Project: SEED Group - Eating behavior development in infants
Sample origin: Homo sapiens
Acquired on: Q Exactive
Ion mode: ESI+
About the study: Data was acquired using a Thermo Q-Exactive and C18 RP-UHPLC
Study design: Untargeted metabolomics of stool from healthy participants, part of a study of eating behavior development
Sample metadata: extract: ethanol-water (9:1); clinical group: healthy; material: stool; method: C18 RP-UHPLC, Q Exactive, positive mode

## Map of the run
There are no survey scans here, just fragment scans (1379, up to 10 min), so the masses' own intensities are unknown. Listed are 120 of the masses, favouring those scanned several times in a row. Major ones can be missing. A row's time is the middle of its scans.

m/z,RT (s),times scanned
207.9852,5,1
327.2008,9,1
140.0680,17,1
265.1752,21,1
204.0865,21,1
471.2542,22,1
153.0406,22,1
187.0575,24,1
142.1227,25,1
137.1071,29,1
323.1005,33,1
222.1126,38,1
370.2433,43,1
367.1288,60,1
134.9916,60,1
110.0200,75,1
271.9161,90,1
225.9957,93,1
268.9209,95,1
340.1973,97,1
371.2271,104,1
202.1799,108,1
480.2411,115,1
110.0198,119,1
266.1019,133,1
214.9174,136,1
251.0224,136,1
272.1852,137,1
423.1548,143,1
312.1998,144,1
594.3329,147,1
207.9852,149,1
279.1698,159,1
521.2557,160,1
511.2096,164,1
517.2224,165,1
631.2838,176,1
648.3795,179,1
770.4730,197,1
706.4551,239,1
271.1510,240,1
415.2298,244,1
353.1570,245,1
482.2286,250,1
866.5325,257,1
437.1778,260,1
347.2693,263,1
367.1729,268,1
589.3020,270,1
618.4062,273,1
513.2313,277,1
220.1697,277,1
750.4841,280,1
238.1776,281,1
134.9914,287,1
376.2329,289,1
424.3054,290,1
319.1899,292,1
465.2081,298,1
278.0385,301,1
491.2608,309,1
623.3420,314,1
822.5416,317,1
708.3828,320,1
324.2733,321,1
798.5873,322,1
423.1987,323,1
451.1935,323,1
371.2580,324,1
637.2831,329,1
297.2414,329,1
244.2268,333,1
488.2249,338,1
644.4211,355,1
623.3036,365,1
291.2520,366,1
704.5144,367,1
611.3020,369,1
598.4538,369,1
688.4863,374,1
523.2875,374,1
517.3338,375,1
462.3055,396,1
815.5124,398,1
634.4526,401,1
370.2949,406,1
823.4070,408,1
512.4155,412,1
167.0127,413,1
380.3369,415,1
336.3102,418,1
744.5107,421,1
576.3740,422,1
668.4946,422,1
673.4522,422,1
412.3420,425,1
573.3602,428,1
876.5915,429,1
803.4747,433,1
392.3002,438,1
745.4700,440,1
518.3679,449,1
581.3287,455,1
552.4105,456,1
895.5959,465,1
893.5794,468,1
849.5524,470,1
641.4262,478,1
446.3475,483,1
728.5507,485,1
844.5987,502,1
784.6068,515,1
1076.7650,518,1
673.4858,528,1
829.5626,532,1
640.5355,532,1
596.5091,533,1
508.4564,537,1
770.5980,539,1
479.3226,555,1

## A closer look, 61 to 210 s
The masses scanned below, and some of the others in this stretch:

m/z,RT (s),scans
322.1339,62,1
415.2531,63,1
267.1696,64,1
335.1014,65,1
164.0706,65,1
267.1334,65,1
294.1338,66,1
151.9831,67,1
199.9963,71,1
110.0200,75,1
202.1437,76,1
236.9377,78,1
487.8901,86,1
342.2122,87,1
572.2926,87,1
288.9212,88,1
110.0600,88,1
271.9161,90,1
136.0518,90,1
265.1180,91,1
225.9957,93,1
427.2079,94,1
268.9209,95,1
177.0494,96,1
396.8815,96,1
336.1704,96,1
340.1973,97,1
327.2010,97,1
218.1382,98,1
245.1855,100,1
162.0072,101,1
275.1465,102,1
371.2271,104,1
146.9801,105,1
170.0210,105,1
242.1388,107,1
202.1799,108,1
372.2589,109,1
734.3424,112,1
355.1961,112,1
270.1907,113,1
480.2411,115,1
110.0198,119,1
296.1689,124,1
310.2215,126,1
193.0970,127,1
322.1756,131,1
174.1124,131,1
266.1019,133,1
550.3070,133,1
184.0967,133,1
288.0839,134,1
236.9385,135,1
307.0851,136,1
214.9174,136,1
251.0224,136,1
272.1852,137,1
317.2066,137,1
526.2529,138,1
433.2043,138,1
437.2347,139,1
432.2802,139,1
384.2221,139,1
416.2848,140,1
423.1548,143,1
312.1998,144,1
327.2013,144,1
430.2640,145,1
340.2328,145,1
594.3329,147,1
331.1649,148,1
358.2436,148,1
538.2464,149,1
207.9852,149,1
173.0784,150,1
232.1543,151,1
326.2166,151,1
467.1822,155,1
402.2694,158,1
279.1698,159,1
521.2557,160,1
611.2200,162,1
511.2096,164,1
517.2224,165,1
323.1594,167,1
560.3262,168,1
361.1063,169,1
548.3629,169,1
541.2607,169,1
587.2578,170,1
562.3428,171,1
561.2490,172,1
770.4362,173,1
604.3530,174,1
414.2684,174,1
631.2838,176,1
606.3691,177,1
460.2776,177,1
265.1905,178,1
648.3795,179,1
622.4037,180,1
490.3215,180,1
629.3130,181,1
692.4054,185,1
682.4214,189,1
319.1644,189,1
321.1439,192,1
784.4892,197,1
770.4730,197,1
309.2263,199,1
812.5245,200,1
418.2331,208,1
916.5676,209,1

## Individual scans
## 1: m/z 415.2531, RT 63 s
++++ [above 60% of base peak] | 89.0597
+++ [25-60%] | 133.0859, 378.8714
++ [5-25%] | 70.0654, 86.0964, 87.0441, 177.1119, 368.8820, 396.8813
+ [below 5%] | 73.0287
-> Likely formula C19H34N4O6 ([M+H]+, ion C19H35N4O6+). This scan alone may not settle the call.

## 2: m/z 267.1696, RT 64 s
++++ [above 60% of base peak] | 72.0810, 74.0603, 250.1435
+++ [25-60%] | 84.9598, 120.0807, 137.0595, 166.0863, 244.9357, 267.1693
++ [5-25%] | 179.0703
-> Losses from the precursor: NH3 to 250.1435. Composition C14H23N2O3+; not identified further. This scan alone may not settle the call.

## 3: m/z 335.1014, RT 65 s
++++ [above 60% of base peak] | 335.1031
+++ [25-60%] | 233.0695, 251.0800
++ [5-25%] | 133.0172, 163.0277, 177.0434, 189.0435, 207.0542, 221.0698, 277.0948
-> Likely metal adduct ion.

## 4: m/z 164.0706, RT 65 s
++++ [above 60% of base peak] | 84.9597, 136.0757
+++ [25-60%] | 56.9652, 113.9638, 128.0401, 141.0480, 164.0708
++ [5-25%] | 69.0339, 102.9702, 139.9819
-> Losses from the precursor: CO to 136.0757. Composition C9H10NO2+; not identified further. This scan alone may not settle the call.

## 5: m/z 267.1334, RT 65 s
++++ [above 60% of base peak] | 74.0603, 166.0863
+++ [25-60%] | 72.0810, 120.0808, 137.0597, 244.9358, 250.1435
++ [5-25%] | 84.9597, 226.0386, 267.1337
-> Assigned product ions: 166.0863 C9H12NO2+, 120.0808 C8H10N+, 74.0603 C3H8NO+, 72.0810 C4H10N+. Likely H-Thr-Phe-OH, CC(O)C(N)C(=O)NC(Cc1ccccc1)C(=O)O or a close isomer (C13H18N2O4, [M+H]+).

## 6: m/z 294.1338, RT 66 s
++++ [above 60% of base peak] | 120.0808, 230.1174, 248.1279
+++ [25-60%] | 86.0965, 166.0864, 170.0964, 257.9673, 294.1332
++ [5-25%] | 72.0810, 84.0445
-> Peaks explained: 248.1279 C14H18NO3+, 230.1174 C14H16NO2+, 170.0964 C12H12N+, 166.0864 C9H12NO2+, 120.0808 C8H10N+, 86.0965 C5H12N+. Likely formula C15H19NO5 ([M+H]+, ion C15H20NO5+).
Possible structures for C15H19NO5 [M+H]+ (probability):
- 6-[(1-carboxy-2-phenylethyl)amino]-6-oxohexanoic acid, O=C(O)CCCCC(=O)NC(Cc1ccccc1)C(=O)O (in silico) 0.09
- CC(=O)C(CCC(=O)O)NC(Cc1ccccc1)C(=O)O (in silico) 0.04
- something else 0.87

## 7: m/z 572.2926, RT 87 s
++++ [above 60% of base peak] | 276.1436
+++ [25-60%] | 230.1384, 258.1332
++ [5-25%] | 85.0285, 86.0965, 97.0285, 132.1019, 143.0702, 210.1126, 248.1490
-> Tentative composition C24H46NO14+.

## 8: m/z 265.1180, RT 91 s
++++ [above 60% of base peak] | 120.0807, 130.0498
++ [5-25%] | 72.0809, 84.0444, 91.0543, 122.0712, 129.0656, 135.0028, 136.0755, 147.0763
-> Neutral losses: C5H7NO3 (pyroglutamic acid) to 136.0755. Marker ions: 91.0543 benzyl/tropylium. Level 3: C13H16N2O4 | [M+H]+ | Phenylacetylglutamine or isomer | NC(=O)CCC(NC(=O)Cc1ccccc1)C(=O)O

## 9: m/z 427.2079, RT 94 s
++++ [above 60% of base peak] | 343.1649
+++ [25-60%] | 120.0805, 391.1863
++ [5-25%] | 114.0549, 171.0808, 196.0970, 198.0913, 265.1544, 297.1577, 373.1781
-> Losses from the precursor: 2 H2O to 391.1863. Peaks explained: 391.1863 C20H27N2O6+, 343.1649 C19H23N2O4+, 265.1544 C14H21N2O3+, 198.0913 C13H12NO+, 196.0970 C10H14NO3+, 120.0805 C8H10N+. Likely formula C20H30N2O8 ([M+H]+, ion C20H31N2O8+).
Possible structures for C20H30N2O8 [M+H]+ (probability):
- CC(C)C(NC(=O)C(Cc1ccccc1)NCC(=O)C(O)C(O)C(O)CO)C(=O)O (in silico) 0.19
- something else 0.81

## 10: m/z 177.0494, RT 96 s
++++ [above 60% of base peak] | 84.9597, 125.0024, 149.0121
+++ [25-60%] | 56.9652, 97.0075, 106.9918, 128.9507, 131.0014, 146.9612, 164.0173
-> Not annotated.

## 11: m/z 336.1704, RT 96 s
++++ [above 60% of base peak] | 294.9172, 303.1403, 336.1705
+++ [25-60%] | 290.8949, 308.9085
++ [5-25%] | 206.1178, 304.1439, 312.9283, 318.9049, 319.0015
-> No confident match or formula.

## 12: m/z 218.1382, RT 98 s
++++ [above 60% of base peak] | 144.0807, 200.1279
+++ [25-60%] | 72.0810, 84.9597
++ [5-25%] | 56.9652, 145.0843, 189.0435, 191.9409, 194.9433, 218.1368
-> Losses from the precursor: H2O to 200.1279, C6H10O4 to 72.0810. Tentative composition C10H20NO4+. This scan alone may not settle the call.

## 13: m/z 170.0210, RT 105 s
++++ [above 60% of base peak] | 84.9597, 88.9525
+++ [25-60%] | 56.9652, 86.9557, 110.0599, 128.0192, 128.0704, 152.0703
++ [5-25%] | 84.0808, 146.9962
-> Unknown.

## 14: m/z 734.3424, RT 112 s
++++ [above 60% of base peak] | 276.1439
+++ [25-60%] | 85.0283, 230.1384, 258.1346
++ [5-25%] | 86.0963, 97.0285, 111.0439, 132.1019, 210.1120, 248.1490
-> Tentative composition C30H56NO19+.

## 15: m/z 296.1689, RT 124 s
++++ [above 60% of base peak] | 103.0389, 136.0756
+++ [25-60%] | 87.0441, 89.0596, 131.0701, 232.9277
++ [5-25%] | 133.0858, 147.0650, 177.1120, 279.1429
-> Composition C12H26NO7+; not identified further.

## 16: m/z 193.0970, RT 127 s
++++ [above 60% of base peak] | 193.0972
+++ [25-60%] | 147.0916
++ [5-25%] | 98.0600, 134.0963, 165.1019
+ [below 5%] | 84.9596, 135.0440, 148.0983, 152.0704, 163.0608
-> Losses from the precursor: CO to 165.1019, CH2O2 to 147.0916. Likely formula C10H12N2O2 ([M+H]+, ion C10H13N2O2+).

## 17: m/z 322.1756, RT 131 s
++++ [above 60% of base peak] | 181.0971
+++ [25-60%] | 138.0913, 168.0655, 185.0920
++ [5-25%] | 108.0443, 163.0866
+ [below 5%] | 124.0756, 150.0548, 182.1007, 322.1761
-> Tentative composition C16H24N3O4+. Another ion of the same compound would help confirm this.

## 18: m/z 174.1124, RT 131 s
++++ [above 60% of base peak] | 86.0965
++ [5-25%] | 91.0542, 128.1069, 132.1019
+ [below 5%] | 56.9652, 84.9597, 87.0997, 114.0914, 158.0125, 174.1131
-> The precursor loses C2H2O (ketene) to 132.1019, CH2O2 (formic acid (or H2O + CO)) to 128.1069. Marker ions: 86.0965 leucine/isoleucine immonium. Putatively N-acetyl-l-leucine (C8H15NO3, [M+H]+): CC(=O)NC(CC(C)C)C(=O)O The spectrum does not separate it from N-Acetyl-D-allo-isoleucine (CCC(C)C(N=C(C)O)C(=O)O).

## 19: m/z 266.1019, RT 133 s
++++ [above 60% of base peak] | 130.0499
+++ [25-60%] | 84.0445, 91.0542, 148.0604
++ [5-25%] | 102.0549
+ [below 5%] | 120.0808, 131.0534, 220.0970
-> Fragment formulas: 130.0499 C5H8NO3+, 91.0542 C7H7+. Putatively N-Phenylacetylglutamic acid (C13H15NO5, [M+H]+): O=C(O)CCC(NC(=O)Cc1ccccc1)C(=O)O

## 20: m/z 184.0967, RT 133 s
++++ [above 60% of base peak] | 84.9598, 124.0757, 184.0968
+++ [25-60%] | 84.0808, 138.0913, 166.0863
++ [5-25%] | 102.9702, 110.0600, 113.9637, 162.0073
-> Composition C9H14NO3+; not identified further.

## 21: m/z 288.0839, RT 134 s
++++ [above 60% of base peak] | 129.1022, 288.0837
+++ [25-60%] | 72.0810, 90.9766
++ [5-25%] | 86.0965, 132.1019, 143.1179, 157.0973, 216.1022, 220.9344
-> Elutes with scan 19, and the two masses fit one molecule, C13H15NO5, as [M+H]+ there and [M+Na]+ here. So this ion is probably C13H15NNaO5+.

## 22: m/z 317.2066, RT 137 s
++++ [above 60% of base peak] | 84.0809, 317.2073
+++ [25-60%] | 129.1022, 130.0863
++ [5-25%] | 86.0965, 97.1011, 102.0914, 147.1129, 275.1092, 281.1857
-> Likely formula C15H28N2O5 ([M+H]+, ion C15H29N2O5+).
Possible structures for C15H28N2O5 [M+H]+ (probability):
- 9-[[(1S)-5-amino-1-carboxypentyl]amino]-9-oxononanoic acid, NCCCCC(NC(=O)CCCCCCCC(=O)O)C(=O)O (in silico) 0.17
- 9-[[(5S)-5-amino-5-carboxypentyl]amino]-9-oxononanoic acid, NC(CCCCNC(=O)CCCCCCCC(=O)O)C(=O)O 0.11
- something else 0.72

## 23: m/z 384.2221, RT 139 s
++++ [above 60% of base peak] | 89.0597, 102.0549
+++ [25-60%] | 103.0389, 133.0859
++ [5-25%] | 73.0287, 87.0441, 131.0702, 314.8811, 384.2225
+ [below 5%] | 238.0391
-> Likely formula C16H33NO9 ([M+H]+, ion C16H34NO9+).
Possible structures for C16H33NO9 [M+H]+ (probability):
- CNC(=O)OCCOCCOCCOCCOCCOCCOCCO 0.24
- NC(=O)COCCOCCOCCOCCOCCOCCOCCO (in silico) 0.12
- something else 0.64

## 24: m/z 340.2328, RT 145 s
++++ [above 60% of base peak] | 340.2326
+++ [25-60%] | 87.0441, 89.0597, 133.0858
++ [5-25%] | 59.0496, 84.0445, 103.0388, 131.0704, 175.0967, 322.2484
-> Composition C15H34NO7+; not identified further. Another ion of the same compound would help confirm this.

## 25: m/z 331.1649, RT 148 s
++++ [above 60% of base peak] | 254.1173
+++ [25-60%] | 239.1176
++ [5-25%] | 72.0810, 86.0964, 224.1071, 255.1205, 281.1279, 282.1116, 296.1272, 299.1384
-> Assigned product ions: 254.1173 C16H16NO2+, 239.1176 C15H15N2O+. Likely formula C18H22N2O4 ([M+H]+, ion C18H23N2O4+).

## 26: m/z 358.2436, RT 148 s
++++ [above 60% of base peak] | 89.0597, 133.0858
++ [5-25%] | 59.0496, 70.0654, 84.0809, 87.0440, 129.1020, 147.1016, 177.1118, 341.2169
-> Likely formula C15H32O8 ([M+NH4]+, ion C15H36NO8+).

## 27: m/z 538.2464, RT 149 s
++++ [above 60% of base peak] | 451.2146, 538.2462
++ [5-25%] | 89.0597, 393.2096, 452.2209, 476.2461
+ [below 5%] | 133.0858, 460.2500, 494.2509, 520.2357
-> Small ions: 89.0597 C4H9O2+. Formula candidates: C27H40NO8S+, score 0.56. Top candidate: [M+H]+ of C27H39NO8S.

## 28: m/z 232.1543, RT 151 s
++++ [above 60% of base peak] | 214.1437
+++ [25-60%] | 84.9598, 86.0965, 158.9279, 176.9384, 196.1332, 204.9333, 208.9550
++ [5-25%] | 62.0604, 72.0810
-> Losses from the precursor: H2O to 214.1437, 2 H2O to 196.1332, C6H10O4 to 86.0965. Composition C11H22NO4+; not identified further. Some main peaks are unassigned, so the spectrum may be mixed.

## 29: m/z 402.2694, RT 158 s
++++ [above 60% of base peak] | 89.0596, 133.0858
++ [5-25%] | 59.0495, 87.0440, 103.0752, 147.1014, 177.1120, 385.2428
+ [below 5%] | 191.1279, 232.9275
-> Assigned ions: 385.2428 C17H37O9+, 177.1120 C8H17O4+, 147.1014 C7H15O3+, 89.0596 C4H9O2+, 87.0440 C4H7O2+, 59.0495 C3H7O+. Likely formula C17H36O9 ([M+NH4]+, ion C17H40NO9+).
Possible structures for C17H36O9 [M+NH4]+ (probability):
- COCCOCCOCCOCCOCCOCCOCCOCCO 0.23
- OCCOCCOCCOCCCOCCOCCOCCOCCO (in silico) 0.06
- OCCOCCOCCCOCCOCCOCCOCCOCCO (in silico) 0.03
- something else 0.68

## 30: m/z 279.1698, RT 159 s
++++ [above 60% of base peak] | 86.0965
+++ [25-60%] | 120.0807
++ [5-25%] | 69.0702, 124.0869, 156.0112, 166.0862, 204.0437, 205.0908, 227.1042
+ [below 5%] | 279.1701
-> Peaks explained: 166.0862 C9H12NO2+, 120.0807 C8H10N+, 86.0965 C5H12N+, 69.0702 C5H9+. Likely formula C15H22N2O3 ([M+H]+, ion C15H23N2O3+).
Possible structures for C15H22N2O3 [M+H]+ (probability):
- H-Ile-Phe, CCC(C)C(N)C(=O)NC(Cc1ccccc1)C(=O)O 0.16
- H-Leu-Phe-OH, CC(C)CC(N)C(=O)NC(Cc1ccccc1)C(=O)O 0.12
- something else 0.72

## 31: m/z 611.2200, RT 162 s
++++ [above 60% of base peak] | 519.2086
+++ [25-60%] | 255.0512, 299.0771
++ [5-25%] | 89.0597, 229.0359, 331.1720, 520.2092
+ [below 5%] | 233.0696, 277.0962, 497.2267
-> Level 4: C33H33F3N2O4S | [M+H]+.

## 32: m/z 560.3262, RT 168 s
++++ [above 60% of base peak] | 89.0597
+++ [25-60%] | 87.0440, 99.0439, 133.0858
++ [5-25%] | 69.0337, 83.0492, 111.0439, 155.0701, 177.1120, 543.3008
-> Fragment formulas: 99.0439 C5H7O2+, 89.0597 C4H9O2+, 87.0440 C4H7O2+. Likely formula C24H46O13 ([M+NH4]+, ion C24H50NO13+).

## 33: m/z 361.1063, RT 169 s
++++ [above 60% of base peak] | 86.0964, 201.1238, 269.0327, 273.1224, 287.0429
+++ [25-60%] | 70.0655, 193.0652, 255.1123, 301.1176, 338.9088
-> Small ions: 86.0964 C5H12N+, 70.0655 C4H8N+. Commonly read as 86.0964 (leucine or isoleucine immonium), 70.0655 (proline immonium), though other structures fit.

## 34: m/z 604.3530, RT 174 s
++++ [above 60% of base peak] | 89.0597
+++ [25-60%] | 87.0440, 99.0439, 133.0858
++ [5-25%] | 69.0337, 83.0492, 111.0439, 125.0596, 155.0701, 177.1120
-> Fragments: 155.0701 C8H11O3+, 111.0439 C6H7O2+, 99.0439 C5H7O2+, 89.0597 C4H9O2+, 87.0440 C4H7O2+, 69.0337 C4H5O+. Likely formula C26H50O14 ([M+NH4]+, ion C26H54NO14+).

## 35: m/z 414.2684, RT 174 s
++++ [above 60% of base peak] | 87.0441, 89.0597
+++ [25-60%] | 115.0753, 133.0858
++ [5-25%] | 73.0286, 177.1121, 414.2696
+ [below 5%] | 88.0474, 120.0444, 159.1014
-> Likely formula C18H36O9 ([M+NH4]+, ion C18H40NO9+). Class: Organooxygen compounds.
Possible structures for C18H36O9 [M+NH4]+ (probability):
- C=COCCOCCOCCOCCOCCOCCOCCOCCO 0.46
- CCCC(=O)OCCOCCOCCOCCOCCOCCOCCO 0.05
- 1,4,7,10,13,16,19,22,25-nonaoxacycloheptacosane, C1COCCOCCOCCOCCOCCOCCOCCOCCO1 0.03
- something else 0.46

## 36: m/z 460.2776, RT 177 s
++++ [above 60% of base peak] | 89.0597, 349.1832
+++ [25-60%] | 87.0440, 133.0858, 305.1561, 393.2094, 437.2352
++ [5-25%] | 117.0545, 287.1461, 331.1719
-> Small ions: 117.0545 C5H9O3+, 89.0597 C4H9O2+, 87.0440 C4H7O2+. Commonly read as 89.0597 (polyethylene glycol unit), though other structures fit.

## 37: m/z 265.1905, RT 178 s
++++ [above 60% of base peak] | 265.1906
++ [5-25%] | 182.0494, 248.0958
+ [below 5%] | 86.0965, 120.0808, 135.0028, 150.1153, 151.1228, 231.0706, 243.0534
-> Tentative composition C15H25N2O2+. This scan alone may not settle the call.

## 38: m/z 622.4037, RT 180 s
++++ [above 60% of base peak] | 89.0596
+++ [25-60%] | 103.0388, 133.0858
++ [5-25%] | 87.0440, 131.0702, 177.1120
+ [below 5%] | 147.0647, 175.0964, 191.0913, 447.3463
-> Fragment formulas: 177.1120 C8H17O4+, 131.0702 C6H11O3+, 103.0388 C4H7O3+, 89.0596 C4H9O2+, 87.0440 C4H7O2+. Likely formula C27H56O14 ([M+NH4]+, ion C27H60NO14+).

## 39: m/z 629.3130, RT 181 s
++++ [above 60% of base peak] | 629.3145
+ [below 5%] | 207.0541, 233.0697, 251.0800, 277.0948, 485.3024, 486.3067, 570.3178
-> Tentative composition C26H54KO14+. Another ion of the same compound would help confirm this.

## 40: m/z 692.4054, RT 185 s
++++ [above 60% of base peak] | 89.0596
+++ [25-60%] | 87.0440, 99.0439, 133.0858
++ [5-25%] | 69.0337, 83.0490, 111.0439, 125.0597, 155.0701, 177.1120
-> Fragments: 155.0701 C8H11O3+, 99.0439 C5H7O2+, 89.0596 C4H9O2+, 87.0440 C4H7O2+. Likely formula C30H58O16 ([M+NH4]+, ion C30H62NO16+).

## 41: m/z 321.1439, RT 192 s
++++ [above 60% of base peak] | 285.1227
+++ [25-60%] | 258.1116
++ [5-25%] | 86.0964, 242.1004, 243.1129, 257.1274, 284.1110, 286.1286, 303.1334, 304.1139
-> Peaks explained: 303.1334 C16H19N2O4+, 285.1227 C16H17N2O3+, 258.1116 C15H16NO3+. Likely formula C16H20N2O5 ([M+H]+, ion C16H21N2O5+).

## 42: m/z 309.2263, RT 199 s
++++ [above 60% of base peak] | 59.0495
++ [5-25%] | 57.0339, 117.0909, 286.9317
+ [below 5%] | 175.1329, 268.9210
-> Peaks explained: 117.0909 C6H13O2+, 59.0495 C3H7O+, 57.0339 C3H5O+. Likely formula C15H32O6 ([M+H]+, ion C15H33O6+).
Possible structures for C15H32O6 [M+H]+ (probability):
- PPG (5), CC(O)COC(C)COC(C)COC(C)COC(C)CO 0.28
- CC(O)COCC(C)OC(C)COCC(C)OC(C)CO 0.08
- CC(O)COC(C)COCC(C)OCC(C)OCC(C)O 0.04
- OCCCOCCCOCCCOCCCOCCCO 0.03
- something else 0.57

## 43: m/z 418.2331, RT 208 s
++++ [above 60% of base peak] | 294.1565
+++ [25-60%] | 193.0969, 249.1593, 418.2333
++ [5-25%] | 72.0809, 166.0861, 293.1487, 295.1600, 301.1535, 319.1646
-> Formula C22H31N3O5 ([M+H]+), rings plus double bonds: 9. No structure assigned.

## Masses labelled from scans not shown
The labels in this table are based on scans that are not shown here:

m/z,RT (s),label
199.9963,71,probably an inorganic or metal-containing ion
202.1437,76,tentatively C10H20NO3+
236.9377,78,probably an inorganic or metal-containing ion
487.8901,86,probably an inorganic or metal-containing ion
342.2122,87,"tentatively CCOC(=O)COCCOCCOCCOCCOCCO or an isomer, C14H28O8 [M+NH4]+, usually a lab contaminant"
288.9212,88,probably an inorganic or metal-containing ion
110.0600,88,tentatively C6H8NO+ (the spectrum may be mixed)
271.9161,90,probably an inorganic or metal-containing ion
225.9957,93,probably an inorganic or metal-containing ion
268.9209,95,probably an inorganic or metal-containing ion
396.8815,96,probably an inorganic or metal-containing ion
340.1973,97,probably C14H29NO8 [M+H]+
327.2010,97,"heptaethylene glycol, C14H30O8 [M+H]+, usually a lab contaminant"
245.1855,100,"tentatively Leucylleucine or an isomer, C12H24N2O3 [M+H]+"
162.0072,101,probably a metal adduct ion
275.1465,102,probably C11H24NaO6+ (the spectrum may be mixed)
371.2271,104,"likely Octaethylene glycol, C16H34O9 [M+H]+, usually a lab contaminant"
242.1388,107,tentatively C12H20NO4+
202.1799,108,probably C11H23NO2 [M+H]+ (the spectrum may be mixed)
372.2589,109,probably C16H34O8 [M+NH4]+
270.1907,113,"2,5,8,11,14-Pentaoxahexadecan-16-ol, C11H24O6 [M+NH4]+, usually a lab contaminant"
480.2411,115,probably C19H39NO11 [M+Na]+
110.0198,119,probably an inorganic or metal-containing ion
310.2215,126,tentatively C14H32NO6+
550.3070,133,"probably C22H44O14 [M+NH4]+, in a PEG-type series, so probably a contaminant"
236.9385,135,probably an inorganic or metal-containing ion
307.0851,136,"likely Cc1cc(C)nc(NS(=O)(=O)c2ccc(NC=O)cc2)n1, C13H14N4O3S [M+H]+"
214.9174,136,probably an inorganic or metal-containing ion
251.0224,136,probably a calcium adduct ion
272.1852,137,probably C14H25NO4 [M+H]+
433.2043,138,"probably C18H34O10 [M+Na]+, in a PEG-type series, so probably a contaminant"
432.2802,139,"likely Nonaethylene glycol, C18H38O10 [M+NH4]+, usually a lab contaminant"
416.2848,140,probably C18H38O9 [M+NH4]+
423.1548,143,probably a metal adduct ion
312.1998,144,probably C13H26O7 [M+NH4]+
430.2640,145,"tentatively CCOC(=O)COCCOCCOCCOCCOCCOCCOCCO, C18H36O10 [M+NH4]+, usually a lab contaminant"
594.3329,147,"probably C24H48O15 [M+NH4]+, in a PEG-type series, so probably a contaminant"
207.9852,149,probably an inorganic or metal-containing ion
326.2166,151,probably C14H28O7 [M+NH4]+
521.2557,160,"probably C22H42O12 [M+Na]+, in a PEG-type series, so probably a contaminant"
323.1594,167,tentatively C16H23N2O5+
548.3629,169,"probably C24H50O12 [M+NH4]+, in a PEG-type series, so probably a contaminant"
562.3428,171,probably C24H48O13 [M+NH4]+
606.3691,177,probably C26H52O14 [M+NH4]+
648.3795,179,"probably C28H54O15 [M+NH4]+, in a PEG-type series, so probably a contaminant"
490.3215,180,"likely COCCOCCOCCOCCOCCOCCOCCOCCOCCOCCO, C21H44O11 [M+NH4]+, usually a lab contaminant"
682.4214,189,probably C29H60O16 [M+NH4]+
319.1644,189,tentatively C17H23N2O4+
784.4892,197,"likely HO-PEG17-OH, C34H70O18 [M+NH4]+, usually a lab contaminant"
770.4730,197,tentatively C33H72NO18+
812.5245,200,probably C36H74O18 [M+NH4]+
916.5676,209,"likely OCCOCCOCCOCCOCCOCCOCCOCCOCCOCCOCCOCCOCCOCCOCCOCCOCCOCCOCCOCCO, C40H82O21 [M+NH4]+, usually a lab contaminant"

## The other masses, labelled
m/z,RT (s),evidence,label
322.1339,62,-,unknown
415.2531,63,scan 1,probably C19H34N4O6 [M+H]+
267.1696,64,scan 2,probably C14H23N2O3+
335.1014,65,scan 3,probably a metal adduct ion
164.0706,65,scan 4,probably C9H10NO2+
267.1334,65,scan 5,"likely H-Thr-Phe-OH or an isomer, C13H18N2O4 [M+H]+"
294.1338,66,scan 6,probably C15H19NO5 [M+H]+
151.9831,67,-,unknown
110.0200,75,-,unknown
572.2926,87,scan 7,tentatively C24H46NO14+
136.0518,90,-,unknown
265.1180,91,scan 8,"tentatively Phenylacetylglutamine or an isomer, C13H16N2O4 [M+H]+"
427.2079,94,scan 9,probably C20H30N2O8 [M+H]+
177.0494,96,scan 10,unknown
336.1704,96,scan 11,unknown
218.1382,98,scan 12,tentatively C10H20NO4+
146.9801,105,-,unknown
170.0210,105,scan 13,unknown
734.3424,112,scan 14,tentatively C30H56NO19+
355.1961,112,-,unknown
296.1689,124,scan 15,C12H26NO7+
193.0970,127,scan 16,probably C10H12N2O2 [M+H]+
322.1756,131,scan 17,tentatively C16H24N3O4+
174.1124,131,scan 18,"putatively N-acetyl-l-leucine or an isomer, C8H15NO3 [M+H]+"
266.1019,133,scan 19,"putatively N-Phenylacetylglutamic acid, C13H15NO5 [M+H]+"
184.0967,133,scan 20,C9H14NO3+
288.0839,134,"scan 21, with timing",probably [M+Na]+ of the molecule that gives 266.1019 (putatively N-Phenylacetylglutamic acid)
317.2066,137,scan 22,probably C15H28N2O5 [M+H]+
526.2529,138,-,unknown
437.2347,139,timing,"probably [M+Na]+ of the molecule that gives 432.2802 (likely Nonaethylene glycol), usually a lab contaminant"
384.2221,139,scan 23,probably C16H33NO9 [M+H]+
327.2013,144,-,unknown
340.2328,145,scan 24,probably C15H34NO7+
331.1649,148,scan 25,probably C18H22N2O4 [M+H]+
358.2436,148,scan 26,"probably C15H32O8 [M+NH4]+, in a PEG-type series, so probably a contaminant"
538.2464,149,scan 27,unknown
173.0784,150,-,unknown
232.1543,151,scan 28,probably C11H22NO4+ (the spectrum may be mixed)
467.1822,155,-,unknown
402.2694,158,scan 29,"probably C17H36O9 [M+NH4]+, in a PEG-type series, so probably a contaminant"
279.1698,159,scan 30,probably C15H22N2O3 [M+H]+
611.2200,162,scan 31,probably C33H33F3N2O4S [M+H]+
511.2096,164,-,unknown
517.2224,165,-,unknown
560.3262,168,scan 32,"probably C24H46O13 [M+NH4]+, in a PEG-type series, so probably a contaminant"
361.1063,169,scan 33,unknown
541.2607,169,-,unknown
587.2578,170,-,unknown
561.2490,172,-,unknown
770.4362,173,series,"probably a PEG-type polymer or detergent, one of a series 44.026 Da apart in neutral mass"
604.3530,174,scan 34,"probably C26H50O14 [M+NH4]+, in a PEG-type series, so probably a contaminant"
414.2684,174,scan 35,probably C18H36O9 [M+NH4]+
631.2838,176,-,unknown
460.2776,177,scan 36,unknown
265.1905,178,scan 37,tentatively C15H25N2O2+
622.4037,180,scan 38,probably C27H56O14 [M+NH4]+
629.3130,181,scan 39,tentatively C26H54KO14+
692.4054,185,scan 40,"probably C30H58O16 [M+NH4]+, in a PEG-type series, so probably a contaminant"
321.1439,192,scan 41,probably C16H20N2O5 [M+H]+
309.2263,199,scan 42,probably C15H32O6 [M+H]+
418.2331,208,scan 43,probably C22H31N3O5 [M+H]+

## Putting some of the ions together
- At 133 s, 2 masses probably come from one molecule, putatively N-Phenylacetylglutamic acid (C13H15NO5): 266.1019 [M+H]+ and 288.0839 [M+Na]+.
- At 139 s, 2 masses probably come from one molecule, likely Nonaethylene glycol (C18H38O10), usually a lab contaminant: 432.2802 [M+NH4]+ and 437.2347 [M+Na]+.